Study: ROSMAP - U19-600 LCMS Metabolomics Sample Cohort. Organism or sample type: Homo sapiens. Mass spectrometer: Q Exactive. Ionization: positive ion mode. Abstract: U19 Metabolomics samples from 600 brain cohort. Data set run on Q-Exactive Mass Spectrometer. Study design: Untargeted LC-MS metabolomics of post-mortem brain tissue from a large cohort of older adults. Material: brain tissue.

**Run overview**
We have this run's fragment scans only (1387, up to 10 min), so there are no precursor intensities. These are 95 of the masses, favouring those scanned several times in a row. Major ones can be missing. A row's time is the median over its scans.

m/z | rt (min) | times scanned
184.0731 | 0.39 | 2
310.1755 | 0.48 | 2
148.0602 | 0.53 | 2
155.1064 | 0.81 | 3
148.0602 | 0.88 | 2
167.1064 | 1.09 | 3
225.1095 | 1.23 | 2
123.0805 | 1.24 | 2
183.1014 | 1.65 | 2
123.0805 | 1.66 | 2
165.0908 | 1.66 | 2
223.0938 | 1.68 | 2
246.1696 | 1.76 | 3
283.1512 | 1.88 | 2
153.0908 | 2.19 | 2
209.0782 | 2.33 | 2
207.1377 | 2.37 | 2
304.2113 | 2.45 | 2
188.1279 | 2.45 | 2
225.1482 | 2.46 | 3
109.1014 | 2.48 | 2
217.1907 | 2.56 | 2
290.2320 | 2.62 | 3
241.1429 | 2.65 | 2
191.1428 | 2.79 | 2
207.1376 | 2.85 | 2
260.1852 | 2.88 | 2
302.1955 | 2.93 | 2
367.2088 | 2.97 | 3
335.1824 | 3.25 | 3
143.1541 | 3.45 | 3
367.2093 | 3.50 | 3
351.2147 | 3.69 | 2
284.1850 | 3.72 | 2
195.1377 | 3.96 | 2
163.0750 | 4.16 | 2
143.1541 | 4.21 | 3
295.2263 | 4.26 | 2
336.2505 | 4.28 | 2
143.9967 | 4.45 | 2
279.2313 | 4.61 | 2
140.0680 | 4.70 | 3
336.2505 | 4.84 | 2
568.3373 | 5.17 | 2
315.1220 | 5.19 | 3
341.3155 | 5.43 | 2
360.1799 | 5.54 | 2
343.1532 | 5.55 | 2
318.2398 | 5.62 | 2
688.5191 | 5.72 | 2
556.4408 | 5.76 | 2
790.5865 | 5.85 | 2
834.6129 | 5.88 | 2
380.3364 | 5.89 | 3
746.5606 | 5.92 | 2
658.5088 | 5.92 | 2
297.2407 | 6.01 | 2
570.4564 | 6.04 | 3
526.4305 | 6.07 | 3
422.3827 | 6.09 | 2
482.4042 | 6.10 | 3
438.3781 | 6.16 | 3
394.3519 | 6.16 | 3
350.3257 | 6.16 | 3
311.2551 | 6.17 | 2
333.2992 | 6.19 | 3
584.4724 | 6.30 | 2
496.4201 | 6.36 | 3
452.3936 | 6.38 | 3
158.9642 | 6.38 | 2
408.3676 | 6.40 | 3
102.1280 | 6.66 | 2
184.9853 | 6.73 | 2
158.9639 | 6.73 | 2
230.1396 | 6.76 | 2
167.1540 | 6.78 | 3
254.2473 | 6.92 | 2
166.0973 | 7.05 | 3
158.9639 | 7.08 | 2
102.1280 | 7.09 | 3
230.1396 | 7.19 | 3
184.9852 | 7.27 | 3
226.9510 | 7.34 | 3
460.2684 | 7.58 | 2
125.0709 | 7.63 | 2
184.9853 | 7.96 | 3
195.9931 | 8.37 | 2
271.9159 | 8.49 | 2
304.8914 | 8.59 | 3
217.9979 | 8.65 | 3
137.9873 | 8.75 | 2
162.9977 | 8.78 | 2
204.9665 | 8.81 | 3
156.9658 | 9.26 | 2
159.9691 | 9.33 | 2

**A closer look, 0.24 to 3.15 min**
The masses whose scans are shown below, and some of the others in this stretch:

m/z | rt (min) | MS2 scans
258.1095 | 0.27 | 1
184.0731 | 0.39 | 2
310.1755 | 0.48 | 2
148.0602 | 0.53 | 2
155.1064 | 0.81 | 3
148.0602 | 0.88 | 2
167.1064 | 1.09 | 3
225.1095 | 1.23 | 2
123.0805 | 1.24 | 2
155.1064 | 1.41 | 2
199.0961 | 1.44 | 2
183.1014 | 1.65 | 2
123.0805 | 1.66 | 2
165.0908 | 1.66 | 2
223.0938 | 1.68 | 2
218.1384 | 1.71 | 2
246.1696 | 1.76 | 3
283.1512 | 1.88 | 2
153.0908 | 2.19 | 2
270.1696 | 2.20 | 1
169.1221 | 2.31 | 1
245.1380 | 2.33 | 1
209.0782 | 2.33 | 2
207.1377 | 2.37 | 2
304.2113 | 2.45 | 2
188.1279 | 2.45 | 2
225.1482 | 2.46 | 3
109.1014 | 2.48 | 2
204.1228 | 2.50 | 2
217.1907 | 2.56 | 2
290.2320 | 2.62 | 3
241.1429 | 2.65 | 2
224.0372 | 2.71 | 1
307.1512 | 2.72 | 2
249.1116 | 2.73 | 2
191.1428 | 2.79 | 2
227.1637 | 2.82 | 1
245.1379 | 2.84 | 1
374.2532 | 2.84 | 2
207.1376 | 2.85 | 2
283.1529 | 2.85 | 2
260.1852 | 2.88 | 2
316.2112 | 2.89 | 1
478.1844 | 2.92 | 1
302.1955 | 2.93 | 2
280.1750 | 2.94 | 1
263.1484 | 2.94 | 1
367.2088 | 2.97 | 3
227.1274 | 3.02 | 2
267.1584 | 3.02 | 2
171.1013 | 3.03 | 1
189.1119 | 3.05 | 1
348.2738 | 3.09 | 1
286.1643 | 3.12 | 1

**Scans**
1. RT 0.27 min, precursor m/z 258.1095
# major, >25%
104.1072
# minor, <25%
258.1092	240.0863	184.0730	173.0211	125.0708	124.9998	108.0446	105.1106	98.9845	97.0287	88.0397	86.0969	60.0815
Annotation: [M]+, C8H21NO6P, C[N+](C)(C)CCOP(=O)(O)OCC(O)CO, Glycero-3-phosphocholine [level 2]. (Glycerophospholipids)

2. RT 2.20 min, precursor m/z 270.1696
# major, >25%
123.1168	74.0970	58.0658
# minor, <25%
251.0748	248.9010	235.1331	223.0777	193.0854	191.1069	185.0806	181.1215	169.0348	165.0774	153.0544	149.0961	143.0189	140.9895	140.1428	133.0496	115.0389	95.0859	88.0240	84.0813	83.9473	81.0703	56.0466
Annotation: Ion formula C14H24NO4+; adduct and structure open. Estimated probability 0.99.

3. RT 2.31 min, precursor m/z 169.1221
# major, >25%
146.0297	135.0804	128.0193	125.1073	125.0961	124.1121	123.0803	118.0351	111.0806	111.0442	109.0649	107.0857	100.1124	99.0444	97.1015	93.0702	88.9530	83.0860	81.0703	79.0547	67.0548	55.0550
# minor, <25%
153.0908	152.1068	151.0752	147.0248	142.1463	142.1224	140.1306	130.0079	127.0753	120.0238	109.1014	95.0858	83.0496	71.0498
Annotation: Ion formula C10H17O2+; adduct and structure open. Estimated probability 1.00.

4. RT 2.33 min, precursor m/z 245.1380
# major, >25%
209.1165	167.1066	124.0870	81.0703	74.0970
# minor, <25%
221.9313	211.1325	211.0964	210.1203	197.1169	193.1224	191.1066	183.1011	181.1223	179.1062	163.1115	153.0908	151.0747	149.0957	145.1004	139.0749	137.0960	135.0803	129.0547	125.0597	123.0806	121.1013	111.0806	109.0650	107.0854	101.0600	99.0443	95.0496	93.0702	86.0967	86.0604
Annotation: Ion formula C12H21O5+; adduct and structure open. A better scan would help confirm this. Estimated probability 0.98.

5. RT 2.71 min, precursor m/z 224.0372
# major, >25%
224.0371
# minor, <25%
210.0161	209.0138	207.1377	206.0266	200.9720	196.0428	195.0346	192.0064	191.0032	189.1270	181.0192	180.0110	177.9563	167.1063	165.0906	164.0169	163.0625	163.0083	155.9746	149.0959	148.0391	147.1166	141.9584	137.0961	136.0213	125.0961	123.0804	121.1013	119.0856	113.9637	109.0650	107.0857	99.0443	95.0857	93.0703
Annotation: C10H10NO3S+; most likely C10H9NO3S as [M+H]+. No structure assigned. Estimated probability 0.86.

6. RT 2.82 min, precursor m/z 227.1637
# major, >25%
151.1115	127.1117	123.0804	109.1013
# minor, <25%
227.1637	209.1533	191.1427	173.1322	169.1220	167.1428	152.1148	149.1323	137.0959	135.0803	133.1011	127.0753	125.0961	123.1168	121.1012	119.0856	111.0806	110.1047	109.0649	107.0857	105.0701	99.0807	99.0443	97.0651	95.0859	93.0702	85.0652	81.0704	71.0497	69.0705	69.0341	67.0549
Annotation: Peaks explained: 151.1115 C10H15O+, 109.1013 C8H13+. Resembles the [M+H]+ spectrum of 7-methylidene-10-oxo-4-propan-2-ylundec-5-enoic acid (C=C(C=CC(CCC(=O)O)C(C)C)CCC(C)=O, m/z 253.1798); the precursor differs by -C2H2. Ion C13H23O3+, neutral C13H22O3. The scaffold is a hypothesis.

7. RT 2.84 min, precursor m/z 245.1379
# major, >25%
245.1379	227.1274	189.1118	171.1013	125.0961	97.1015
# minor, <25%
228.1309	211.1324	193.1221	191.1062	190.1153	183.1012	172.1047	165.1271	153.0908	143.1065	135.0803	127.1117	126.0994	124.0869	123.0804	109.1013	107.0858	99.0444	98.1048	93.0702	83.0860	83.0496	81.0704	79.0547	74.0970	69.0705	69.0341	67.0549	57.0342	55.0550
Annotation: Assigned ions: 227.1274 C12H19O4+, 189.1118 C9H17O4+, 171.1013 C9H15O3+, 125.0961 C8H13O+, 97.1015 C7H13+, 55.0550 C4H7+. Ion formula C12H21O5+; adduct and structure open. Estimated probability 0.99.

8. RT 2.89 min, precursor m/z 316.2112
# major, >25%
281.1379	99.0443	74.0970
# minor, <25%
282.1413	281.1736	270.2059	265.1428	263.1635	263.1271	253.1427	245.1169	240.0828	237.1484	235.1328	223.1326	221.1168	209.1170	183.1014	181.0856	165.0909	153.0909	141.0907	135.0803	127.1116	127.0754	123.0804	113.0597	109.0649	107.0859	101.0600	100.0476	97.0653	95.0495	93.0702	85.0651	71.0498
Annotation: Ion formula C16H30NO5+; adduct and structure open. Estimated probability 0.99.

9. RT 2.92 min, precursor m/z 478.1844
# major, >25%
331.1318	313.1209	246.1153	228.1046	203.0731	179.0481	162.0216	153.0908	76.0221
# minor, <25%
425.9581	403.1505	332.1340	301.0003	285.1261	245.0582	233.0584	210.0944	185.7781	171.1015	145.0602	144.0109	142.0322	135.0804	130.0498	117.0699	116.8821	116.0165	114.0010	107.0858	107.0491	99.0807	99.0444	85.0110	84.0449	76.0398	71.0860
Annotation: Fragments: 331.1318 C14H23N2O5S+, 228.1046 C11H18NO2S+, 162.0216 C5H8NO3S+, 76.0221 C2H6NS+. C19H32N3O9S+; most likely C19H31N3O9S as [M+H]+. No structure assigned. Estimated probability 0.97. Class: Carboxylic acids and derivatives.
Candidates for C19H31N3O9S [M+H]+, with the chance of each: CCCCCC(=O)C(CC(=O)O)SCC(NC(=O)CCC(N)C(=O)O)C(=O)NCC(=O)O (in silico): 0.05 | NC(CCC(=O)NC(CSC1CC(=O)OC1CCCCCO)C(=O)NCC(=O)O)C(=O)O (in silico): 0.04 | CCCCCC(=O)CC(SCC(NC(=O)CCC(N)C(=O)O)C(=O)NCC(=O)O)C(=O)O (in silico): 0.03 | something else: 0.88

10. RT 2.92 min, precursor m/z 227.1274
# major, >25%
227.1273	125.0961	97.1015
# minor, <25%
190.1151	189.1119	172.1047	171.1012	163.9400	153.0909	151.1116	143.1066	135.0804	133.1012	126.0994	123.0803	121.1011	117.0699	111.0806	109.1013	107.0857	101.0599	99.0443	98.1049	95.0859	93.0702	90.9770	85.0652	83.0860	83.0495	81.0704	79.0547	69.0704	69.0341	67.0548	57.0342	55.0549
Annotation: Fragments: 125.0961 C8H13O+, 97.1015 C7H13+. Ion formula C12H19O4+; adduct and structure open. May be an in-source fragment. Estimated probability 1.00.

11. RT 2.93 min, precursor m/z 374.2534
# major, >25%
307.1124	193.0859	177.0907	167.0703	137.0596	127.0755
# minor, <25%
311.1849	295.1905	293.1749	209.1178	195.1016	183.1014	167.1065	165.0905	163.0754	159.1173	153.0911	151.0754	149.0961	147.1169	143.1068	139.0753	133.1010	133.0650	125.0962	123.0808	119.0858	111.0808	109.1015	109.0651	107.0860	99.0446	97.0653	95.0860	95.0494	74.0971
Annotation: Fragment formulas: 193.0859 C11H13O3+, 177.0907 C11H13O2+, 167.0703 C9H11O3+, 153.0911 C9H13O2+, 137.0596 C8H9O2+, 127.0755 C7H11O2+. Ion formula C19H36NO6+; adduct and structure open. Estimated probability 0.93.

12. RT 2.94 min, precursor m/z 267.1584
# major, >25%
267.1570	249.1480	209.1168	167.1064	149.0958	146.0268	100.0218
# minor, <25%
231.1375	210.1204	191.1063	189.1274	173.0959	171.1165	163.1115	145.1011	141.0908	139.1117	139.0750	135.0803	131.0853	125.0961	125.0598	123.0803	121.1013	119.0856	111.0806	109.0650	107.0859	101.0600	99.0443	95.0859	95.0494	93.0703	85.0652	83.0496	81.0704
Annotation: Assigned ions: 249.1480 C15H21O3+, 209.1168 C12H17O3+, 167.1064 C10H15O2+, 149.0958 C10H13O+. Ion formula C15H23O4+; adduct and structure open. Estimated probability 0.99.

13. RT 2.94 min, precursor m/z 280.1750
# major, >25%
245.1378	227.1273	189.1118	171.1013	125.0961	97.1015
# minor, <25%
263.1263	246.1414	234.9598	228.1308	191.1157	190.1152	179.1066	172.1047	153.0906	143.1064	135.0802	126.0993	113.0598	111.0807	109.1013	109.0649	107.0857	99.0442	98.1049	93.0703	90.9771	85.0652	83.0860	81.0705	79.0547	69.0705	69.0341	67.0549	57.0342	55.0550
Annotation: C12H26NO6+; most likely C12H22O6 as [M+NH4]+. No structure assigned. Estimated probability 1.00.

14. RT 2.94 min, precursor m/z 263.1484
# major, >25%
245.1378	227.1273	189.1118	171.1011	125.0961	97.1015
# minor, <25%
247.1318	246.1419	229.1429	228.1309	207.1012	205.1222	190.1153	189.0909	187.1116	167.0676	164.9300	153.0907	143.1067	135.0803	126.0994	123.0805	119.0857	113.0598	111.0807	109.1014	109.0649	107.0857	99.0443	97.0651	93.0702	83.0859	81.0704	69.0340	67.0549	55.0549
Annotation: Elutes with scan 13, and together they fit one molecule, C12H22O6, as [M+NH4]+ there and [M+H]+ here. C12H22O6, [M+H]+: MG 9:1;O2 or an isomer (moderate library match). Class: monoacylglycerol.

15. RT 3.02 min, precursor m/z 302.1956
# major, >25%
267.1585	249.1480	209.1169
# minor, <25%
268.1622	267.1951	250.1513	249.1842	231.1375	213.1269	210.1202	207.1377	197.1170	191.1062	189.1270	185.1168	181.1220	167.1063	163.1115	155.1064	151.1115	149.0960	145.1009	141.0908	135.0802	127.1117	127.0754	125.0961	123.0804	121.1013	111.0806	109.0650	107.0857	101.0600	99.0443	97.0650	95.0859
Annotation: C15H28NO5+; most likely C15H24O5 as [M+NH4]+. No structure assigned. Estimated probability 0.96.

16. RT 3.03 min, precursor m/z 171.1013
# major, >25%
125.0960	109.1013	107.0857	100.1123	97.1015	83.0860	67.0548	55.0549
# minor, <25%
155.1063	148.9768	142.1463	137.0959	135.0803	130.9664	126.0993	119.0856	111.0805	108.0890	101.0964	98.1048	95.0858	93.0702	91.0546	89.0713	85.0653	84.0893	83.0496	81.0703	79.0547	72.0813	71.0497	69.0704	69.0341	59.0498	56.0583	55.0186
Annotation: C9H15O3+; most likely C9H14O3 as [M+H]+. No structure assigned. Estimated probability 0.75.

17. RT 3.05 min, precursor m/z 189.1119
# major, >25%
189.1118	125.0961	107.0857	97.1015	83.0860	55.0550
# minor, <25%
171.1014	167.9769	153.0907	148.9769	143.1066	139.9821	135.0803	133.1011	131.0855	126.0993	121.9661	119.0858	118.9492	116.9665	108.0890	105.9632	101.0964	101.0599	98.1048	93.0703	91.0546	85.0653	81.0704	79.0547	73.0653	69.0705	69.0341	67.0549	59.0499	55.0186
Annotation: Fragment formulas: 125.0961 C8H13O+, 97.1015 C7H13+, 83.0860 C6H11+. Level 2: Azelaic acid | C9H16O4 | [M+H]+ | C(CCCCCC(=O)O)CC(=O)O Isomers are not excluded. Compound class: Lipids and lipid-like molecules / Fatty Acyls.

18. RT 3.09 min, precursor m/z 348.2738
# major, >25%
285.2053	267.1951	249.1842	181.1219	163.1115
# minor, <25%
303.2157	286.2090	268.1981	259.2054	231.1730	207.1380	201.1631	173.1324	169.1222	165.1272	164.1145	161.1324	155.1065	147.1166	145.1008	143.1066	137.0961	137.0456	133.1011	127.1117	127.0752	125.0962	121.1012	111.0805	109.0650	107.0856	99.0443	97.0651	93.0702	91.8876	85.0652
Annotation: Fragments: 285.2053 C16H29O4+, 267.1951 C16H27O3+, 249.1842 C16H25O2+, 181.1219 C11H17O2+, 163.1115 C11H15O+, 109.0650 C7H9O+. C18H38NO5+; most likely C18H34O5 as [M+NH4]+. No structure assigned. Estimated probability 0.92.

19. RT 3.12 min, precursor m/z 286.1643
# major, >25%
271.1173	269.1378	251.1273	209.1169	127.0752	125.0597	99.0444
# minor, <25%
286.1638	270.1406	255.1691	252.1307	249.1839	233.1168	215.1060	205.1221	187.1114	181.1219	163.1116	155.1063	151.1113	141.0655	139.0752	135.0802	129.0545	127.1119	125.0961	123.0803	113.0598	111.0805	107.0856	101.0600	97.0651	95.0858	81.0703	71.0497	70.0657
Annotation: Ion formula C14H24NO5+; adduct and structure open. Estimated probability 0.96.

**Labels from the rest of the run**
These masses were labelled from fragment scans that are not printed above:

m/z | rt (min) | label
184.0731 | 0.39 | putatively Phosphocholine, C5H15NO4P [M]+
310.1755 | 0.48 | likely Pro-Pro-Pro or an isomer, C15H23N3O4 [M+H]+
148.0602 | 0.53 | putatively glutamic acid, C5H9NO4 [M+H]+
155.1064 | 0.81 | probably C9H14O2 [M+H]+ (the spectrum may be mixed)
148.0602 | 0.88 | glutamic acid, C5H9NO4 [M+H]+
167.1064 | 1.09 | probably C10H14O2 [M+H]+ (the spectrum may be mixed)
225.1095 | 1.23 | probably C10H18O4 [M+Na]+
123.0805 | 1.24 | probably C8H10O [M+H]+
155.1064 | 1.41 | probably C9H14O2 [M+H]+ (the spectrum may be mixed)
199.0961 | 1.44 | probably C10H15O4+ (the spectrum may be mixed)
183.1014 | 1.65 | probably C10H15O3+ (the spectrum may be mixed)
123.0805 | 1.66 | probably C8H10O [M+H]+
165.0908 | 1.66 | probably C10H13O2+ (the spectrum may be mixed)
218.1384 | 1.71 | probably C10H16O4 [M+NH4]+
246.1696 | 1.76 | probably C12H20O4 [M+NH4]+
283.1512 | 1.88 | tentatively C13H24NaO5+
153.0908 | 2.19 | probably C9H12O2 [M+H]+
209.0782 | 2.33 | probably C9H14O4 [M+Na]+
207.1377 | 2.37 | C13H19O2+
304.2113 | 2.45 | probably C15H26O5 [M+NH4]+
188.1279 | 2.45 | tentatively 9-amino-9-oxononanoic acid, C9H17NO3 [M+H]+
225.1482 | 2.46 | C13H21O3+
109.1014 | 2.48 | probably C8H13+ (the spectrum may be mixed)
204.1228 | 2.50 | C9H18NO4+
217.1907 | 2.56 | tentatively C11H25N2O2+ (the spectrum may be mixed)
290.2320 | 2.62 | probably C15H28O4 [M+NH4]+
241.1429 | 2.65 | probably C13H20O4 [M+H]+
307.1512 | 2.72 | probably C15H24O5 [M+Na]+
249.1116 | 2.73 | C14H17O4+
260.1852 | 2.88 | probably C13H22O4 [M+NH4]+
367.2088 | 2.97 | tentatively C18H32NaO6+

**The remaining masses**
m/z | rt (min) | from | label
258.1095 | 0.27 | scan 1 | putatively Glycero-3-phosphocholine, C8H21NO6P [M]+
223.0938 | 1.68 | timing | probably [M+Na]+ of the molecule that gives 218.1384 (C10H16O4)
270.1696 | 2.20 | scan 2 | C14H24NO4+
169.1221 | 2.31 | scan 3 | C10H17O2+
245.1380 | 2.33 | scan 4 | probably C12H21O5+
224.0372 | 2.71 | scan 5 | probably C10H9NO3S [M+H]+
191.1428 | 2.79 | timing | probably [M+H-2H2O]+ of the molecule that gives 227.1637 (C13H22O3)
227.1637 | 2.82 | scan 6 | probably C13H22O3 [M+H]+
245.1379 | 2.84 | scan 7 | C12H21O5+
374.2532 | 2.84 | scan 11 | C19H36NO6+
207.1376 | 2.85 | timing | probably [M+H-2H2O]+ of the molecule that gives 260.1852 (C13H22O4)
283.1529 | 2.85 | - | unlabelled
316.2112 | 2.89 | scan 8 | C16H30NO5+
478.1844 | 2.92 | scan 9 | probably C19H31N3O9S [M+H]+
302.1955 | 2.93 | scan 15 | probably C15H24O5 [M+NH4]+
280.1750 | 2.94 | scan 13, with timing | probably [M+NH4]+ of the molecule that gives 263.1484 (tentatively MG 9:1;O2 or an isomer)
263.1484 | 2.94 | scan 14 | tentatively MG 9:1;O2 or an isomer, C12H22O6 [M+H]+
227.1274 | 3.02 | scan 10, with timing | probably [M+H-2H2O]+ of the molecule that gives 263.1484 (tentatively MG 9:1;O2 or an isomer)
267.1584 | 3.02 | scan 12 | C15H23O4+
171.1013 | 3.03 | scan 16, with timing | probably [M+H-H2O]+ of the molecule that gives 189.1119 (putatively Azelaic acid)
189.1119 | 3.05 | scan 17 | putatively Azelaic acid, C9H16O4 [M+H]+
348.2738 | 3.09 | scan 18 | probably C18H34O5 [M+NH4]+
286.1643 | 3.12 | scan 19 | C14H24NO5+

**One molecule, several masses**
- At 1.71 min, 2 masses probably come from one molecule, C10H16O4: 218.1384 [M+NH4]+ and 223.0938 [M+Na]+.
- At 2.82 min, 2 masses probably come from one molecule, C13H22O3: 227.1637 [M+H]+ and 191.1428 [M+H-2H2O]+.
- At 2.88 min, 2 masses probably come from one molecule, C13H22O4: 260.1852 [M+NH4]+ and 207.1376 [M+H-2H2O]+.
- At 2.94 min, 3 masses probably come from one molecule, tentatively MG 9:1;O2 or an isomer (C12H22O6): 263.1484 [M+H]+, 280.1750 [M+NH4]+ and 227.1274 [M+H-2H2O]+.
- At 3.05 min, 2 masses probably come from one molecule, putatively Azelaic acid (C9H16O4): 189.1119 [M+H]+ and 171.1013 [M+H-H2O]+.